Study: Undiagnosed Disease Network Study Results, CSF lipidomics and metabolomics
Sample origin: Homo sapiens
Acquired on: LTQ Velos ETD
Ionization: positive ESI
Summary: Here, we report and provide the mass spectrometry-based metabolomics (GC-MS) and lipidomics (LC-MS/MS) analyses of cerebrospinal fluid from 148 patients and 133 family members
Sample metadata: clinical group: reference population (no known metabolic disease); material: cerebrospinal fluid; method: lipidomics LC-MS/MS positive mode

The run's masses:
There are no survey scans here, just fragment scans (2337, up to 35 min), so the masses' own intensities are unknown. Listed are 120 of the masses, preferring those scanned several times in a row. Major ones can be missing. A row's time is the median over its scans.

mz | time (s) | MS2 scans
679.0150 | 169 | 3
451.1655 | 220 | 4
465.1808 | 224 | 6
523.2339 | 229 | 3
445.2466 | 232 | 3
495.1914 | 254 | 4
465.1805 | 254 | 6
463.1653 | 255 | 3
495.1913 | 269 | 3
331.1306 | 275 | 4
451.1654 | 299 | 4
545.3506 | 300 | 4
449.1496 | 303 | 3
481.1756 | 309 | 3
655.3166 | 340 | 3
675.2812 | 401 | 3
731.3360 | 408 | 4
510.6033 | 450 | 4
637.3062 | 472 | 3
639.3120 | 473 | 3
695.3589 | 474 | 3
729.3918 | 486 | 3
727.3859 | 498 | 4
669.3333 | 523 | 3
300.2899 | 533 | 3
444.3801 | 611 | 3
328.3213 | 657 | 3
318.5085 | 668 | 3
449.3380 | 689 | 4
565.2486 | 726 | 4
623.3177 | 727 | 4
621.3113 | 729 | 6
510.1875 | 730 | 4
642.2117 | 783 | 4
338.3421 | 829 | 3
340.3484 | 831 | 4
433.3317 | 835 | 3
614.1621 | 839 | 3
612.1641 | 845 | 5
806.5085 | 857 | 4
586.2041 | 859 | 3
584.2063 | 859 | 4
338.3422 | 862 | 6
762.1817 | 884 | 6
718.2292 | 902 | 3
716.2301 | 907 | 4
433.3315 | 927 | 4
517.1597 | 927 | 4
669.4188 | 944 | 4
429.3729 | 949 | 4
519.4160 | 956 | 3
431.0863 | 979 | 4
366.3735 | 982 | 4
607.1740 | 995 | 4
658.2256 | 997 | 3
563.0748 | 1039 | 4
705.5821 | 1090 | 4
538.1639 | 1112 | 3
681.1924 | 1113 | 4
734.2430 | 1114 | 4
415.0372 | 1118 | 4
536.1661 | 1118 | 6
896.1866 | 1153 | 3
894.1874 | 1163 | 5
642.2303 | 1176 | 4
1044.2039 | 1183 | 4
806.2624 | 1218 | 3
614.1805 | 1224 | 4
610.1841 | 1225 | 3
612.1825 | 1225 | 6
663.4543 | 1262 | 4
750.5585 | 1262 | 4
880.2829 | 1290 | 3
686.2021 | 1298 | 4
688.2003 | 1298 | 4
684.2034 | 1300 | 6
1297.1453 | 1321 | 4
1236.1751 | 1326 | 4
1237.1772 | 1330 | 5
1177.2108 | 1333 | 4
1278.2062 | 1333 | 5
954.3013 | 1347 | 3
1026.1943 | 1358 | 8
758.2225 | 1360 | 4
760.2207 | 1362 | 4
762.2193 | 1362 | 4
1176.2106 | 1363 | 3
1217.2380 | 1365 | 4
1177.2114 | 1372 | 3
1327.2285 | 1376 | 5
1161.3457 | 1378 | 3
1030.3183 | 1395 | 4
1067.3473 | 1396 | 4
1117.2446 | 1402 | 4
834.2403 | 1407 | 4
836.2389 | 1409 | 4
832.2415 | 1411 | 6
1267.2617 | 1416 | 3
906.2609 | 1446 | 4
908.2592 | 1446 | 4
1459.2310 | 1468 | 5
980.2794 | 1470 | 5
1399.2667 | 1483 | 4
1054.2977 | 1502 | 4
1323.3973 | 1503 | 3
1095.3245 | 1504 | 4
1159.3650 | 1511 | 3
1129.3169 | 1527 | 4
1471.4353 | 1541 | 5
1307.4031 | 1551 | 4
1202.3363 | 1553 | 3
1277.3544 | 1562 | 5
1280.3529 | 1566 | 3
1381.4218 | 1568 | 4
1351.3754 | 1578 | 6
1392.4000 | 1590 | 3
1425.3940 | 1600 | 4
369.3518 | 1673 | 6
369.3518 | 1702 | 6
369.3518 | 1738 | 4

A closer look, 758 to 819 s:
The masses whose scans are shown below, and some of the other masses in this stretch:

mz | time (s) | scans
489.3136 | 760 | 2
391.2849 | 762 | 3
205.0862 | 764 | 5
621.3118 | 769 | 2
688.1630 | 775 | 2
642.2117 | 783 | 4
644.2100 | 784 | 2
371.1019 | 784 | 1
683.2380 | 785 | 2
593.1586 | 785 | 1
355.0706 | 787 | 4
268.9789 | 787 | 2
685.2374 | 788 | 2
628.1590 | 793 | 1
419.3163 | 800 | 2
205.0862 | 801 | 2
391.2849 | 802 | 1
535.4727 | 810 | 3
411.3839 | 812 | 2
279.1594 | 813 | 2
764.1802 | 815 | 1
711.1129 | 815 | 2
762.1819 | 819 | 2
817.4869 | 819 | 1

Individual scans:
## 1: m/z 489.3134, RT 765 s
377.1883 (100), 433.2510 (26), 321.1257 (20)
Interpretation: Likely formula C29H45O4P ([M+H]+, ion C29H46O4P+).
Chance of each structure for C29H45O4P [M+H]+:
0.37 bis(2,4-ditert-butylphenyl) methyl phosphate, COP(=O)(Oc1ccc(C(C)(C)C)cc1C(C)(C)C)Oc1ccc(C(C)(C)C)cc1C(C)(C)C
0.63 something else
Annotated peaks:
m/z 321.1257 C17H22O4P+
m/z 377.1883 C21H30O4P+
m/z 433.2510 C25H38O4P+ loss of C4H8

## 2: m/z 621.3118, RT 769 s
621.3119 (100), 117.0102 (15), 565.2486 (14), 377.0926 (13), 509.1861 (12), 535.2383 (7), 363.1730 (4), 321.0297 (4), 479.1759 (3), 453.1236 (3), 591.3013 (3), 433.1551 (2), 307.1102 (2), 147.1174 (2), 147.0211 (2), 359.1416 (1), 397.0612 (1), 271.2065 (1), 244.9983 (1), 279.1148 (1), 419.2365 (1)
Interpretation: Likely formula C33H50O7P2 ([M+H]+, ion C33H51O7P2+). This scan alone may not settle the call.
Chance of each structure for C33H50O7P2 [M+H]+:
0.29 CC(C)(C)c1ccc(OP2OCC3(CO2)COP(=O)(Oc2ccc(C(C)(C)C)cc2C(C)(C)C)OC3)c(C(C)(C)C)c1
0.03 CC(C)(C)c1ccc(OP2(=O)OCC3(CO2)COP(=O)(c2ccc(C(C)(C)C)cc2C(C)(C)C)OC3)c(C(C)(C)C)c1 (in silico)
0.68 something else
Annotated peaks:
m/z 147.0211 C5H8O3P+
m/z 147.1174 C11H15+
m/z 244.9983 C5H11O7P2+
m/z 271.2065 C19H27O+
m/z 279.1148 C15H20O3P+
m/z 307.1102 C16H20O4P+
m/z 321.0297 C11H15O7P2+
m/z 359.1416 C20H24O4P+
m/z 363.1730 C20H28O4P+
m/z 377.0926 C15H23O7P2+
m/z 397.0612 C17H19O7P2+
m/z 433.1551 C19H31O7P2+
m/z 453.1236 C21H27O7P2+
m/z 479.1759 C24H33O6P2+
m/z 509.1861 C25H35O7P2+
m/z 535.2383 C28H41O6P2+ loss of C5H10O
m/z 565.2486 C29H43O7P2+ loss of C4H8
m/z 591.3013 C32H49O6P2+ loss of CH2O
m/z 621.3119 precursor

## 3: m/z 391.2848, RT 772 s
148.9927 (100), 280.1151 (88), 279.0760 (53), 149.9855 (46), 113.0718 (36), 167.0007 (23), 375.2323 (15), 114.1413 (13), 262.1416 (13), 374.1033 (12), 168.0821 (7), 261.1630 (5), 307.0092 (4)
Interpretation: Ion formula probably C24H39O4+. This scan alone may not settle the call. Some main peaks are unassigned, so the spectrum may be mixed.

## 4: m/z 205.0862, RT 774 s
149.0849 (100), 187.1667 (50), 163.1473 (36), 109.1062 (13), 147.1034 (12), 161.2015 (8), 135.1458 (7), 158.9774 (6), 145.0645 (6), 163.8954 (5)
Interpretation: Ion formula probably C12H13O3+. This scan alone may not settle the call. Some main peaks are unassigned, so the spectrum may be mixed.

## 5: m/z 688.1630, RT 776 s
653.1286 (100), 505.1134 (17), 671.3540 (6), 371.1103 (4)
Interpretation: Reads as siloxane background ion. This scan alone may not settle the call.

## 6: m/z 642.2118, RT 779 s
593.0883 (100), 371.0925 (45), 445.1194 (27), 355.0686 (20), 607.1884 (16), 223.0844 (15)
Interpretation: Reads as siloxane background ion. This scan alone may not settle the call.

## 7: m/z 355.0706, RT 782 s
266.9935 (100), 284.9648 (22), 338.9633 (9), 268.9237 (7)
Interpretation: Reads as siloxane background ion. This scan alone may not settle the call.

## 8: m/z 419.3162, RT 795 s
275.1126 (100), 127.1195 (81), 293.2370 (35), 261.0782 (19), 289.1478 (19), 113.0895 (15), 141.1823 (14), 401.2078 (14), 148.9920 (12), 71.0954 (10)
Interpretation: Composition C26H43O4+; not identified further. This scan alone may not settle the call. Some main peaks are unassigned, so the spectrum may be mixed.

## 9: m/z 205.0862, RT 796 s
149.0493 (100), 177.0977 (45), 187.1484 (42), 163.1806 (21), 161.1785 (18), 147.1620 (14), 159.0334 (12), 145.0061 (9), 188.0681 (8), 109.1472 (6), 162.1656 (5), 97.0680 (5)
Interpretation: Ion formula probably C12H13O3+. This scan alone may not settle the call. Some main peaks are unassigned, so the spectrum may be mixed.

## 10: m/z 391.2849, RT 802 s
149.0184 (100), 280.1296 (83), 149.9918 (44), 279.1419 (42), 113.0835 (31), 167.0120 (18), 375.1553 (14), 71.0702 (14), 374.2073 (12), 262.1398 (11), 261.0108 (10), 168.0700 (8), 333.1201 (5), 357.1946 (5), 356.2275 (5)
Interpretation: Ion formula probably C24H39O4+. Some main peaks are unassigned, so the spectrum may be mixed.

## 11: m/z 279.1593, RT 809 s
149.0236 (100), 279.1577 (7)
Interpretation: Likely formula C16H22O4 ([M+H]+, ion C16H23O4+).
Annotated peaks:
m/z 149.0236 C8H5O3+
m/z 279.1577 precursor

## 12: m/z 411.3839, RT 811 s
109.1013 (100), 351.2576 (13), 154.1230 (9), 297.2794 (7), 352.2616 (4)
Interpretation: Composition C26H51O3+; not identified further.
Chance of each structure for C26H50O3 [M+H]+:
0.17 4-(oxolan-2-yl)butan-2-yl octadecanoate, CCCCCCCCCCCCCCCCCC(=O)OC(C)CCC1CCCO1
0.13 6-(oxiran-2-yl)hexyl octadecanoate, CCCCCCCCCCCCCCCCCC(=O)OCCCCCCC1CO1
0.03 octyl (Z,12R)-12-hydroxyoctadec-9-enoate, CCCCCCCCOC(=O)CCCCCCCC=CCC(O)CCCCCC
0.67 something else
Annotated peaks:
m/z 109.1013 C8H13+
m/z 297.2794 C19H37O2+

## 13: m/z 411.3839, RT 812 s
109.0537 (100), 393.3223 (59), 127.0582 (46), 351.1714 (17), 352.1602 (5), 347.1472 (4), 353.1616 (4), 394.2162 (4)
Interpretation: Composition C26H51O3+; not identified further. This scan alone may not settle the call. Some main peaks are unassigned, so the spectrum may be mixed.

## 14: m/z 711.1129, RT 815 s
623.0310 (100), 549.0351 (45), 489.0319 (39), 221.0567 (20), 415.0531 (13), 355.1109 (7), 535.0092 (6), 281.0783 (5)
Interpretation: Reads as siloxane background ion. This scan alone may not settle the call.

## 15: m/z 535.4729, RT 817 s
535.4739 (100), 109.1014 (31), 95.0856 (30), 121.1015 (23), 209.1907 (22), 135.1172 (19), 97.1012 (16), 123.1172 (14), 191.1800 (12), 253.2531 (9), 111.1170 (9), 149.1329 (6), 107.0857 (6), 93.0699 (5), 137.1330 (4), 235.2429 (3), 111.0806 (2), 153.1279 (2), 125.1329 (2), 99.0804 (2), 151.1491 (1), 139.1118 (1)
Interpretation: Composition C34H63O4+; not identified further.
Annotated peaks:
m/z 93.0699 C7H9+
m/z 95.0856 C7H11+
m/z 97.1012 C7H13+
m/z 99.0804 C6H11O+
m/z 107.0857 C8H11+
m/z 109.1014 C8H13+
m/z 111.0806 C7H11O+
m/z 111.1170 C8H15+
m/z 121.1015 C9H13+
m/z 123.1172 C9H15+
m/z 125.1329 C9H17+
m/z 135.1172 C10H15+
m/z 137.1330 C10H17+
m/z 139.1118 C9H15O+
m/z 149.1329 C11H17+
m/z 151.1491 C11H19+
m/z 153.1279 C10H17O+
m/z 191.1800 C14H23+
m/z 209.1907 C14H25O+
m/z 235.2429 C17H31+
m/z 253.2531 C17H33O+
m/z 535.4739 precursor

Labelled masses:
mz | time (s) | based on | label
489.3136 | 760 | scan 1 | probably C29H45O4P [M+H]+
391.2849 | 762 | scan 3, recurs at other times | tentatively C24H39O4+ (the spectrum may be mixed) (perhaps background, or a peak's tail)
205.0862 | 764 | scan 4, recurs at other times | tentatively C12H13O3+ (the spectrum may be mixed) (perhaps background, or a peak's tail)
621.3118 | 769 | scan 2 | probably C33H50O7P2 [M+H]+
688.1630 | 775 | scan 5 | probably a siloxane background ion
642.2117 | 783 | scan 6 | probably a siloxane background ion
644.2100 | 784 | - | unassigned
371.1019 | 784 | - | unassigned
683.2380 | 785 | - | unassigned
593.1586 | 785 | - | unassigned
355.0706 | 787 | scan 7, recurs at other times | probably a siloxane background ion (perhaps background, or a peak's tail)
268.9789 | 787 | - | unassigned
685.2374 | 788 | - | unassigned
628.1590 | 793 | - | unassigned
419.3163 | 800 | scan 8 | probably C26H43O4+ (the spectrum may be mixed)
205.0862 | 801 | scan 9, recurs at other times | tentatively C12H13O3+ (the spectrum may be mixed) (perhaps background, or a peak's tail)
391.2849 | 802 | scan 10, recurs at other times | tentatively C24H39O4+ (the spectrum may be mixed) (perhaps background, or a peak's tail)
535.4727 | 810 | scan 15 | C34H63O4+
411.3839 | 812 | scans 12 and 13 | C26H51O3+
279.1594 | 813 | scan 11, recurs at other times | probably C16H22O4 [M+H]+ (perhaps background, or a peak's tail)
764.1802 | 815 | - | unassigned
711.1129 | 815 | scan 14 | probably a siloxane background ion
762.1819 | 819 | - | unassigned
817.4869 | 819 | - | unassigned